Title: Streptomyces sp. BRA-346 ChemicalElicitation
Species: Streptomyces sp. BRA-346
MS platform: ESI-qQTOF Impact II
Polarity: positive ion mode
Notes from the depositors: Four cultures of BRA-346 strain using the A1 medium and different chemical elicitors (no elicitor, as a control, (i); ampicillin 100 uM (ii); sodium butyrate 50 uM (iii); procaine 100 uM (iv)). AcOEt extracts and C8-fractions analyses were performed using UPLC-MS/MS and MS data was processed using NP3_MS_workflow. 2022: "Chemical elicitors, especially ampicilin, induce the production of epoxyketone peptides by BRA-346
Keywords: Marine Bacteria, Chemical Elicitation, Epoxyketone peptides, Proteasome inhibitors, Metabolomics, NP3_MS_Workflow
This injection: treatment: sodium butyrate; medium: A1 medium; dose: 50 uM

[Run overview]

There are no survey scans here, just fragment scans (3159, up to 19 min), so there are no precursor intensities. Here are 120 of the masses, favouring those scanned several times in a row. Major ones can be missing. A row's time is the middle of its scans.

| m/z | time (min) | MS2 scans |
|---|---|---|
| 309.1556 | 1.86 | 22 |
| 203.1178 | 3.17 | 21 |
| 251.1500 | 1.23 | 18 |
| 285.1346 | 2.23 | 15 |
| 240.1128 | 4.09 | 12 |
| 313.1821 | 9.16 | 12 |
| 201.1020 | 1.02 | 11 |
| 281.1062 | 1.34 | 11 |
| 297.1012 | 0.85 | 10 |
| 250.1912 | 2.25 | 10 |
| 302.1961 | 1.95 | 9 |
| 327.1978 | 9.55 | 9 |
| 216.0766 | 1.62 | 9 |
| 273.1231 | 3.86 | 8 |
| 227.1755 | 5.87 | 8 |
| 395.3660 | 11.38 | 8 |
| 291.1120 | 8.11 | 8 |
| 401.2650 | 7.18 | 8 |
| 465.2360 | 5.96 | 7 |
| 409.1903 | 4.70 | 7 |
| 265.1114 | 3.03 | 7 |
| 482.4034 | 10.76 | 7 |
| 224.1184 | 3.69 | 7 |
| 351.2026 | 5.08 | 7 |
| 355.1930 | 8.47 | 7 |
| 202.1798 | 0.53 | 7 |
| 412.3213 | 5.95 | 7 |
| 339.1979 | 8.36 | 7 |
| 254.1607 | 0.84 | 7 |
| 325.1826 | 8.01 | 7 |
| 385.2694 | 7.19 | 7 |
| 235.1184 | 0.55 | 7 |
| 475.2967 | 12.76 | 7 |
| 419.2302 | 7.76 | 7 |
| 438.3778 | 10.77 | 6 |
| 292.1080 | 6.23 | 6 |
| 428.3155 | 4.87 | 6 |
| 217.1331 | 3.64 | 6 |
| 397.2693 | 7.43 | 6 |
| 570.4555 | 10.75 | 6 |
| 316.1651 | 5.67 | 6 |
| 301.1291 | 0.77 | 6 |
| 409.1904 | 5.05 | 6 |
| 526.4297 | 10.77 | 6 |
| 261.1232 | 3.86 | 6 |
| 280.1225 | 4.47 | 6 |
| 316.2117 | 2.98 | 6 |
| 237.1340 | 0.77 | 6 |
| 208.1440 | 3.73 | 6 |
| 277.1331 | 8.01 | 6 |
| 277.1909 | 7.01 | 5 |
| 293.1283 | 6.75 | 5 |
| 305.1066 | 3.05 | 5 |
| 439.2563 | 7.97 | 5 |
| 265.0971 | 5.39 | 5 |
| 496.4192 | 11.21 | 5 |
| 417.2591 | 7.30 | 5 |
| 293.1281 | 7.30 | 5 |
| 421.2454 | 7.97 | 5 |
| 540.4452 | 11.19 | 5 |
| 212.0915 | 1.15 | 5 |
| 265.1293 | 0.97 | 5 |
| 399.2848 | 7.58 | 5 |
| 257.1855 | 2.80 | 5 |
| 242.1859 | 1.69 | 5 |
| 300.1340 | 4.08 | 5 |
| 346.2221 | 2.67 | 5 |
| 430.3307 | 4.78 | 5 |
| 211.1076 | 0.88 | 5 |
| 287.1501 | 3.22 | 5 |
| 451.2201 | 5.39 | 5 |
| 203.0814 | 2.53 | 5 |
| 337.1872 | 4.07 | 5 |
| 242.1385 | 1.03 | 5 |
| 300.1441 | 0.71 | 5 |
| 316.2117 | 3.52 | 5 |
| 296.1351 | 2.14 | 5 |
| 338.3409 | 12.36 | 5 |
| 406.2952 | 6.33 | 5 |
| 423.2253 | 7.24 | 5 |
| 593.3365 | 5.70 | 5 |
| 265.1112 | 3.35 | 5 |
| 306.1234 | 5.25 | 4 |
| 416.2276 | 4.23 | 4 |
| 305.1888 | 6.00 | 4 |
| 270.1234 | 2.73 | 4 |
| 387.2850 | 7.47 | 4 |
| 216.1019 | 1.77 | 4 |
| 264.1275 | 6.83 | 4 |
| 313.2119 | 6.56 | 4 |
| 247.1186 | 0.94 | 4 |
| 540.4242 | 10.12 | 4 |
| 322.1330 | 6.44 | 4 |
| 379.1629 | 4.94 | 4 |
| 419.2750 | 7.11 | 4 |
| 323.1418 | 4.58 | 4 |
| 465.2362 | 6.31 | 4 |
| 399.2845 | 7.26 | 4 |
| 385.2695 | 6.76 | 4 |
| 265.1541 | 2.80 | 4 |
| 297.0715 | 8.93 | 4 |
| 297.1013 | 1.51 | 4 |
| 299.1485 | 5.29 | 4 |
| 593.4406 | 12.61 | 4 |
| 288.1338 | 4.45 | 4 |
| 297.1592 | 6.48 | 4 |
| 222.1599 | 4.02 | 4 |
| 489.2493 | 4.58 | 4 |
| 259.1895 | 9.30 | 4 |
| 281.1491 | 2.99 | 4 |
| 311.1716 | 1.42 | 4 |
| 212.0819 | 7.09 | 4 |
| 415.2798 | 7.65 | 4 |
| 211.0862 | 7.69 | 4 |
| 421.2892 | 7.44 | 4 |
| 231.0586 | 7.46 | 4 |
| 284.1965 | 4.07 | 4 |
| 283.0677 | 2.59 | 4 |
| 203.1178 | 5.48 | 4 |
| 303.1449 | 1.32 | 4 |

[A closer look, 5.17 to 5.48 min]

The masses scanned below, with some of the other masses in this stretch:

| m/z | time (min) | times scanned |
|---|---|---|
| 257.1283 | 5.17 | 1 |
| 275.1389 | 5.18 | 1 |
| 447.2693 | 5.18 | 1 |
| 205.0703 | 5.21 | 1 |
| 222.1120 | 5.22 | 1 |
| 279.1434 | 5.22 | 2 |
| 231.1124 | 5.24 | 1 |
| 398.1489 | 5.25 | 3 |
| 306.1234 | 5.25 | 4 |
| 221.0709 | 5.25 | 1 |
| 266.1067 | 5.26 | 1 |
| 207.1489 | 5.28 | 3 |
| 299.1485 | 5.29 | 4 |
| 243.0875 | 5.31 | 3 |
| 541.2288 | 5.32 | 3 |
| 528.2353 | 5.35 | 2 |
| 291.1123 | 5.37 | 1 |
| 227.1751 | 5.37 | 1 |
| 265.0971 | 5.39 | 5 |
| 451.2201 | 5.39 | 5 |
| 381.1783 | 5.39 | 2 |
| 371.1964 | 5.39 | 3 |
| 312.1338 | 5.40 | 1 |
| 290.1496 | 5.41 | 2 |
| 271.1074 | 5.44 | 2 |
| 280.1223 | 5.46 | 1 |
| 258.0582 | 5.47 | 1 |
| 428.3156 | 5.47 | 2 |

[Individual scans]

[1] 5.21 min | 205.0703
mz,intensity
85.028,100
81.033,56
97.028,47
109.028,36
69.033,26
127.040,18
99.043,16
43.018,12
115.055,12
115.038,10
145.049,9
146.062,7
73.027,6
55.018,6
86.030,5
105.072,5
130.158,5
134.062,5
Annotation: The ion is C8H13O6+.
Annotated peaks: 145.049 = C6H9O4+; 127.040 = C6H7O3+; 115.038 = C5H7O3+; 109.028 = C6H5O2+; 99.043 = C5H7O2+; 97.028 = C5H5O2+; 85.028 = C4H5O2+; 81.033 = C5H5O+; 69.033 = C4H5O+; 55.018 = C3H3O+; 43.018 = C2H3O+

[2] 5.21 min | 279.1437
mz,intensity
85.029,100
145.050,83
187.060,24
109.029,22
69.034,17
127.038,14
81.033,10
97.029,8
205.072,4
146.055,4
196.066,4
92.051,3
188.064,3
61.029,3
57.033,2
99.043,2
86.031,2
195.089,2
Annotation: Likely formula C12H22O7 ([M+H]+, ion C12H23O7+).
Annotated peaks: 145.050 = C6H9O4+; 127.038 = C6H7O3+; 109.029 = C6H5O2+; 97.029 = C5H5O2+; 85.029 = C4H5O2+; 81.033 = C5H5O+; 69.034 = C4H5O+

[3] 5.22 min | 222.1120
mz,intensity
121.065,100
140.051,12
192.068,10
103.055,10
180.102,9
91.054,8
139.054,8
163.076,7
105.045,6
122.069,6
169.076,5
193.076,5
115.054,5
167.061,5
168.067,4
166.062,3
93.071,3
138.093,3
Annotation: The ion is C12H16NO3+.
Annotated peaks: 180.102 = C10H14NO2+; 163.076 = C10H11O2+; 139.054 = C11H7+; 121.065 = C8H9O+; 115.054 = C9H7+; 103.055 = C8H7+; 91.054 = C7H7+

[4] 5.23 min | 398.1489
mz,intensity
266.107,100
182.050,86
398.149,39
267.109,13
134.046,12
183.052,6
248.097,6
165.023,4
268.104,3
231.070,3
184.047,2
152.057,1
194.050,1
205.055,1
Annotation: Tentatively 2-Methylthioribosyl-trans-zeatin, CSc1nc(NCC=C(C)CO)c2ncn(C3OC(CO)C(O)C3O)c2n1 (C16H23N5O5S, [M+H]+).
Annotated peaks: 398.149 = C16H24N5O5S+ precursor; 266.107 = C11H16N5OS+; 248.097 = C11H14N5S+; 182.050 = C6H8N5S+; 165.023 = C6H5N4S+; 134.046 = C5H4N5+
Possible structures for C16H23N5O5S [M+H]+ (probability): 2-Methylthioribosyl-trans-zeatin, CSc1nc(NCC=C(C)CO)c2ncn(C3OC(CO)C(O)C3O)c2n1 (0.69); none of these (0.31)

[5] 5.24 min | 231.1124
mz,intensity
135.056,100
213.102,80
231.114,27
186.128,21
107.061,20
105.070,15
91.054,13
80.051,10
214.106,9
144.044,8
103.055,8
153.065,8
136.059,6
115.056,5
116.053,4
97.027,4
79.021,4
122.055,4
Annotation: Likely formula C13H14N2O2 ([M+H]+, ion C13H15N2O2+).
Annotated peaks: 231.114 = C13H15N2O2+ precursor; 213.102 = C13H13N2O+; 153.065 = C7H9N2O2+; 144.044 = C9H6NO+; 135.056 = C7H7N2O+; 107.061 = C6H7N2+; 105.070 = C8H9+; 91.054 = C7H7+

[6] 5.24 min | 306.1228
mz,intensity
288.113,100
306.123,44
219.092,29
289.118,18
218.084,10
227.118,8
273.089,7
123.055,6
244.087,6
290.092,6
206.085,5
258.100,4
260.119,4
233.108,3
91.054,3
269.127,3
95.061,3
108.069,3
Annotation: Likely formula C18H15N3O2 ([M+H]+, ion C18H16N3O2+).
Annotated peaks: 306.123 = C18H16N3O2+ precursor; 290.092 = C17H12N3O2+; 288.113 = C18H14N3O+; 244.087 = C16H10N3+; 219.092 = C15H11N2+; 123.055 = C6H7N2O+

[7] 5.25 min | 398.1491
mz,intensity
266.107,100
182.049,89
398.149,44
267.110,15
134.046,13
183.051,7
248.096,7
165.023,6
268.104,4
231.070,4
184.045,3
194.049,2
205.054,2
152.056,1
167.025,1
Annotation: Tentatively 2-Methylthioribosyl-trans-zeatin, CSc1nc(NCC=C(C)CO)c2ncn(C3OC(CO)C(O)C3O)c2n1 (C16H23N5O5S, [M+H]+).
Annotated peaks: 398.149 = C16H24N5O5S+ precursor; 266.107 = C11H16N5OS+; 182.049 = C6H8N5S+; 165.023 = C6H5N4S+; 134.046 = C5H4N5+
Possible structures for C16H23N5O5S [M+H]+ (probability): 2-Methylthioribosyl-trans-zeatin, CSc1nc(NCC=C(C)CO)c2ncn(C3OC(CO)C(O)C3O)c2n1 (0.69); none of these (0.31)

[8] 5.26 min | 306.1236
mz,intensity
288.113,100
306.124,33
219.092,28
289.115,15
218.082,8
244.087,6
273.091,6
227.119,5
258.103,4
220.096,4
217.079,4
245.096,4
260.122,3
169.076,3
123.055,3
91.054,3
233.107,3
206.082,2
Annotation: Likely formula C18H15N3O2 ([M+H]+, ion C18H16N3O2+).
Annotated peaks: 306.124 = C18H16N3O2+ precursor; 288.113 = C18H14N3O+; 258.103 = C17H12N3+; 244.087 = C16H10N3+; 219.092 = C15H11N2+

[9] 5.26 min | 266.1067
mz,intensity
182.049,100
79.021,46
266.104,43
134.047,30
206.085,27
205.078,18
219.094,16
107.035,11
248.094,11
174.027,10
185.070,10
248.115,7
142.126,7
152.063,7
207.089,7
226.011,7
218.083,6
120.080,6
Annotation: Tentatively CSc1nc(NCC=C(C)CO)c2[nH]cnc2n1 (C11H15N5OS, [M+H]+).
Annotated peaks: 266.104 = C11H16N5OS+ precursor; 182.049 = C6H8N5S+; 134.047 = C5H4N5+; 120.080 = C8H10N+; 107.035 = C4H3N4+; 79.021 = C2H7OS+
Possible structures for C11H15N5OS [M+H]+ (probability): CSc1nc(NCC=C(C)CO)c2[nH]cnc2n1 (0.66); none of these (0.34)

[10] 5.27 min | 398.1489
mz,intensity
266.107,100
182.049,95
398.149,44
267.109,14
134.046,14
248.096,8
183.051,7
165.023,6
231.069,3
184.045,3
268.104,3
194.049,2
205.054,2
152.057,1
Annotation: Tentatively 2-Methylthioribosyl-trans-zeatin, CSc1nc(NCC=C(C)CO)c2ncn(C3OC(CO)C(O)C3O)c2n1 (C16H23N5O5S, [M+H]+).
Annotated peaks: 398.149 = C16H24N5O5S+ precursor; 266.107 = C11H16N5OS+; 182.049 = C6H8N5S+; 165.023 = C6H5N4S+; 134.046 = C5H4N5+
Possible structures for C16H23N5O5S [M+H]+ (probability): 2-Methylthioribosyl-trans-zeatin, CSc1nc(NCC=C(C)CO)c2ncn(C3OC(CO)C(O)C3O)c2n1 (0.69); none of these (0.31)

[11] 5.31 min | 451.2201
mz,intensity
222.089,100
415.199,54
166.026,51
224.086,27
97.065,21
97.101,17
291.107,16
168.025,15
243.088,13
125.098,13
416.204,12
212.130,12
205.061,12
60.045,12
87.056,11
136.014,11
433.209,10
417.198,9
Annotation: Neutral losses: 2 H2O to 415.199. Low-mass fragments fit 97.101 C7H13+, 97.065 C6H9O+, 87.056 C3H7N2O+, 60.045 C2H6NO+. No formula scored well. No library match.

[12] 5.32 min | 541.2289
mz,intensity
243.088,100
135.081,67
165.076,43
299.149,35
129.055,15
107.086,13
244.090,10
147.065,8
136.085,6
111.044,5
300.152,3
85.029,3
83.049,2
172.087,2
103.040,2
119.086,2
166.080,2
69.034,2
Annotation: Low-mass fragments fit 135.081 C9H11O+, 129.055 C6H9O3+, 111.044 C6H7O2+, 107.086 C8H11+. No formula scored well. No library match.

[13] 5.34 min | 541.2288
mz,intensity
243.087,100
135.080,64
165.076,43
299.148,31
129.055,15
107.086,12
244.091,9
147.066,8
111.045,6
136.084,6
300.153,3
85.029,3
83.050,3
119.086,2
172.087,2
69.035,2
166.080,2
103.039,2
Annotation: Low-mass fragments fit 135.080 C9H11O+, 129.055 C6H9O3+, 111.045 C6H7O2+, 107.086 C8H11+. No formula scored well. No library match.

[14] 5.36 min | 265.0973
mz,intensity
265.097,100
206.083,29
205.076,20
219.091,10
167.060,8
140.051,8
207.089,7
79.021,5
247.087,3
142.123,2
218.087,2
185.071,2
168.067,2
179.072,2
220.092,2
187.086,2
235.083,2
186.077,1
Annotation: [M+H]+ of C16H12N2O2, probably Perlolyrine, OCc1ccc(-c2nccc3c2[nH]c2ccccc23)o1.
Annotated peaks: 265.097 = C16H13N2O2+ precursor; 247.087 = C16H11N2O+; 219.091 = C15H11N2+; 206.083 = C14H10N2+•; 205.076 = C14H9N2+; 185.071 = C11H9N2O+; 167.060 = C11H7N2+ from *c1nccc2c1[nH]c1ccccc12
Possible structures for C16H12N2O2 [M+H]+ (probability): Perlolyrine, OCc1ccc(-c2nccc3c2[nH]c2ccccc23)o1 (0.76); [2-(9H-pyrido[3,4-b]indol-1-yl)furan-3-yl]methanol, OCc1ccoc1-c1nccc2c1[nH]c1ccccc12 (0.03); none of these (0.21)

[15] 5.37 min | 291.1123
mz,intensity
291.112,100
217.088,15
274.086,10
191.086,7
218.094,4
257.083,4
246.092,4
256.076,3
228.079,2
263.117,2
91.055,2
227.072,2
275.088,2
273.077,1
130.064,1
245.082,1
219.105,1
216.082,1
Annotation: Likely formula C18H14N2O2 ([M+H]+, ion C18H15N2O2+).
Annotated peaks: 291.112 = C18H15N2O2+ precursor; 274.086 = C18H12NO2+; 263.117 = C17H15N2O+; 257.083 = C18H11NO+•; 256.076 = C18H10NO+; 246.092 = C17H12NO+; 228.079 = C17H10N+; 227.072 = C17H9N+•; 217.088 = C16H11N+•; 216.082 = C16H10N+; 191.086 = C15H11+; 130.064 = C9H8N+; 91.055 = C7H7+

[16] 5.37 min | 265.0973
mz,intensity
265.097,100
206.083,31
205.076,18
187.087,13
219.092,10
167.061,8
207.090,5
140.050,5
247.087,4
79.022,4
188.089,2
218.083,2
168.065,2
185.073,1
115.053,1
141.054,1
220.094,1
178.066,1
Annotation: [M+H]+ of C16H12N2O2, probably Perlolyrine, OCc1ccc(-c2nccc3c2[nH]c2ccccc23)o1.
Annotated peaks: 265.097 = C16H13N2O2+ precursor; 247.087 = C16H11N2O+; 219.092 = C15H11N2+; 206.083 = C14H10N2+•; 205.076 = C14H9N2+; 167.061 = C11H7N2+ from *c1nccc2c1[nH]c1ccccc12; 140.050 = C10H6N+
Possible structures for C16H12N2O2 [M+H]+ (probability): Perlolyrine, OCc1ccc(-c2nccc3c2[nH]c2ccccc23)o1 (0.75); [2-(9H-pyrido[3,4-b]indol-1-yl)furan-3-yl]methanol, OCc1ccoc1-c1nccc2c1[nH]c1ccccc12 (0.03); none of these (0.22)

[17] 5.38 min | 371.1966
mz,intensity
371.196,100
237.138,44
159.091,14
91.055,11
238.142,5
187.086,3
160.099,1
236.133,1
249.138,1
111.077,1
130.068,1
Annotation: Likely formula C21H26N2O4 ([M+H]+, ion C21H27N2O4+). Class: Benzene and substituted derivatives. This scan alone may not settle the call.
Annotated peaks: 371.196 = C21H27N2O4+ precursor; 237.138 = C16H17N2+; 187.086 = C11H11N2O+; 159.091 = C10H11N2+; 91.055 = C7H7+
Possible structures for C21H26N2O4 [M+H]+ (probability): CCN(CC)CCOC(=O)c1ccc(NC(=O)C(O)c2ccccc2)cc1 (in silico) (0.15); none of these (0.85)

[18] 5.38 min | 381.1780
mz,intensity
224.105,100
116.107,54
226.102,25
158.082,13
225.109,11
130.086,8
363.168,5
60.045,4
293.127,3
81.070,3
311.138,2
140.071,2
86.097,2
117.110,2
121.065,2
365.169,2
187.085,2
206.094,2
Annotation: Low-mass fragments fit 158.082 C7H12NO3+, 130.086 C6H12NO2+, 116.107 C6H14NO+. No formula scored well. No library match.

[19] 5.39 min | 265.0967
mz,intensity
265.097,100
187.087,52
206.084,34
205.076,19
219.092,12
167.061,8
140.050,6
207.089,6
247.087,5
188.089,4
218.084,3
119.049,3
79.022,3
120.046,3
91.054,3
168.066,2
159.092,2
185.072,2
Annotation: The ion is C16H13N2O2+.
Annotated peaks: 265.097 = C16H13N2O2+ precursor; 247.087 = C16H11N2O+; 219.092 = C15H11N2+; 206.084 = C14H10N2+•; 205.076 = C14H9N2+; 167.061 = C11H7N2+; 140.050 = C10H6N+; 119.049 = C8H7O+; 91.054 = C7H7+

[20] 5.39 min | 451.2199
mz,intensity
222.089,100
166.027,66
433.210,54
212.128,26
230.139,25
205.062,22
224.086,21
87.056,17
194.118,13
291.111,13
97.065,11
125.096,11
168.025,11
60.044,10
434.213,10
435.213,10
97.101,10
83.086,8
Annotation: Neutral losses: H2O to 433.210. Low-mass fragments fit 125.096 C8H13O+, 97.101 C7H13+, 87.056 C3H7N2O+, 83.086 C6H11+, 60.044 C2H6NO+. No formula scored well. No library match.

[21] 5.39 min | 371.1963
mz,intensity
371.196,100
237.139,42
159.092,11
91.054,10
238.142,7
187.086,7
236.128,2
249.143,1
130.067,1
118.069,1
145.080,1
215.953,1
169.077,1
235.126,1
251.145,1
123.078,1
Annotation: Likely formula C21H26N2O4 ([M+H]+, ion C21H27N2O4+). Class: Benzene and substituted derivatives. This scan alone may not settle the call.
Annotated peaks: 371.196 = C21H27N2O4+ precursor; 237.139 = C16H17N2+; 236.128 = C13H18NO3+; 187.086 = C11H11N2O+; 159.092 = C10H11N2+; 91.054 = C7H7+
Possible structures for C21H26N2O4 [M+H]+ (probability): CCN(CC)CCOC(=O)c1ccc(NC(=O)C(O)c2ccccc2)cc1 (in silico) (0.15); none of these (0.85)

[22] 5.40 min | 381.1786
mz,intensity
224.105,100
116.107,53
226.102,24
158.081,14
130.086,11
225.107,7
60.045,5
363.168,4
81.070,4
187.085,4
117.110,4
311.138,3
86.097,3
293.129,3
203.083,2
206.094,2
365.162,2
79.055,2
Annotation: Low-mass fragments fit 116.107 C6H14NO+, 60.045 C2H6NO+. No formula scored well. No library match.

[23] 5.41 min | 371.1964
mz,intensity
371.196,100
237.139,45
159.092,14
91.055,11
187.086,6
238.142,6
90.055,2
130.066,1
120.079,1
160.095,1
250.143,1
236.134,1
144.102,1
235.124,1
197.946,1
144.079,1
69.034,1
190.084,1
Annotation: Likely formula C21H26N2O4 ([M+H]+, ion C21H27N2O4+). Class: Benzene and substituted derivatives. This scan alone may not settle the call.
Annotated peaks: 371.196 = C21H27N2O4+ precursor; 237.139 = C16H17N2+; 187.086 = C11H11N2O+; 159.092 = C10H11N2+; 91.055 = C7H7+; 90.055 = C3H8NO2+
Possible structures for C21H26N2O4 [M+H]+ (probability): CCN(CC)CCOC(=O)c1ccc(NC(=O)C(O)c2ccccc2)cc1 (in silico) (0.15); none of these (0.85)

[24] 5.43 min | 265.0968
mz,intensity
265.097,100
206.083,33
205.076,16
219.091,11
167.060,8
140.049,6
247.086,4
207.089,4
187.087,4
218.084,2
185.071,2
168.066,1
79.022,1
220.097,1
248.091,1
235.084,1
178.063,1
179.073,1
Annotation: [M+H]+ of C16H12N2O2, probably Perlolyrine, OCc1ccc(-c2nccc3c2[nH]c2ccccc23)o1.
Annotated peaks: 265.097 = C16H13N2O2+ precursor; 247.086 = C16H11N2O+; 219.091 = C15H11N2+; 206.083 = C14H10N2+•; 205.076 = C14H9N2+; 185.071 = C11H9N2O+; 167.060 = C11H7N2+ from *c1nccc2c1[nH]c1ccccc12; 140.049 = C10H6N+
Possible structures for C16H12N2O2 [M+H]+ (probability): Perlolyrine, OCc1ccc(-c2nccc3c2[nH]c2ccccc23)o1 (0.77); [2-(9H-pyrido[3,4-b]indol-1-yl)furan-3-yl]methanol, OCc1ccoc1-c1nccc2c1[nH]c1ccccc12 (0.03); none of these (0.20)

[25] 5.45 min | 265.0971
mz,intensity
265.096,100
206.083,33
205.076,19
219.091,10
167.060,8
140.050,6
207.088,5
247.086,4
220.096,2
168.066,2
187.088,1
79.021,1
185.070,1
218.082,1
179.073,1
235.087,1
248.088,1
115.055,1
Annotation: [M+H]+ of C16H12N2O2, probably Perlolyrine, OCc1ccc(-c2nccc3c2[nH]c2ccccc23)o1.
Annotated peaks: 265.096 = C16H13N2O2+ precursor; 247.086 = C16H11N2O+; 219.091 = C15H11N2+; 206.083 = C14H10N2+•; 205.076 = C14H9N2+; 167.060 = C11H7N2+ from *c1nccc2c1[nH]c1ccccc12; 140.050 = C10H6N+
Possible structures for C16H12N2O2 [M+H]+ (probability): Perlolyrine, OCc1ccc(-c2nccc3c2[nH]c2ccccc23)o1 (0.77); [2-(9H-pyrido[3,4-b]indol-1-yl)furan-3-yl]methanol, OCc1ccoc1-c1nccc2c1[nH]c1ccccc12 (0.03); none of these (0.20)

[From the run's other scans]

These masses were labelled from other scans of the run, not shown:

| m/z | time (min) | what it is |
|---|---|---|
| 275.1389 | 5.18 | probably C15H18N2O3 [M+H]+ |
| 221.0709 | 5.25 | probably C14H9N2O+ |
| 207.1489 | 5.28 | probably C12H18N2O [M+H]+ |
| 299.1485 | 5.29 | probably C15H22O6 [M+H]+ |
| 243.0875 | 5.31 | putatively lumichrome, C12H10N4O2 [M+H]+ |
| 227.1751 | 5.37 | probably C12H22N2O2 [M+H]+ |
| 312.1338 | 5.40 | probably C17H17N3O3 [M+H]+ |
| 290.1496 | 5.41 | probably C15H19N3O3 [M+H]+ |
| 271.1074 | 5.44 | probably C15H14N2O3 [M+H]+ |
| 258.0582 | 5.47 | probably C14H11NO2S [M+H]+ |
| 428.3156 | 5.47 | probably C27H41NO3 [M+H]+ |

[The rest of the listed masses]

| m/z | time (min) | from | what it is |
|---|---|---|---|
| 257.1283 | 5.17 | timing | probably [M+H-H2O]+ of the molecule that gives 275.1389 (C15H18N2O3) |
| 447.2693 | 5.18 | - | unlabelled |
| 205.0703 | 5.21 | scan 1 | C8H13O6+ |
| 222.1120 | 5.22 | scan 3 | C12H16NO3+ |
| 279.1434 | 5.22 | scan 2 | probably C12H22O7 [M+H]+ |
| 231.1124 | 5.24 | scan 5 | probably C13H14N2O2 [M+H]+ |
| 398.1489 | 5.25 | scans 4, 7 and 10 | tentatively 2-Methylthioribosyl-trans-zeatin, C16H23N5O5S [M+H]+ |
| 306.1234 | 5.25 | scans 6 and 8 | probably C18H15N3O2 [M+H]+ |
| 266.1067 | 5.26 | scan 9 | tentatively CSc1nc(NCC=C(C)CO)c2[nH]cnc2n1, C11H15N5OS [M+H]+ |
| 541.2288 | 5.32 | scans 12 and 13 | unlabelled |
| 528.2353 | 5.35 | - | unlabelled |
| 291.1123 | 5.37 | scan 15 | probably C18H14N2O2 [M+H]+ |
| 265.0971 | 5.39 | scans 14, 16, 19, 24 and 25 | likely Perlolyrine, C16H12N2O2 [M+H]+ |
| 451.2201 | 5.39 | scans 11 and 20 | unlabelled |
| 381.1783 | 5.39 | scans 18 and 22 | unlabelled |
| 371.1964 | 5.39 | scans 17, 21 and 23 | probably C21H26N2O4 [M+H]+ |
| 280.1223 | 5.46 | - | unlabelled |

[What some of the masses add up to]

- At 5.18 min, 2 masses probably come from one molecule, C15H18N2O3: 275.1389 [M+H]+ and 257.1283 [M+H-H2O]+.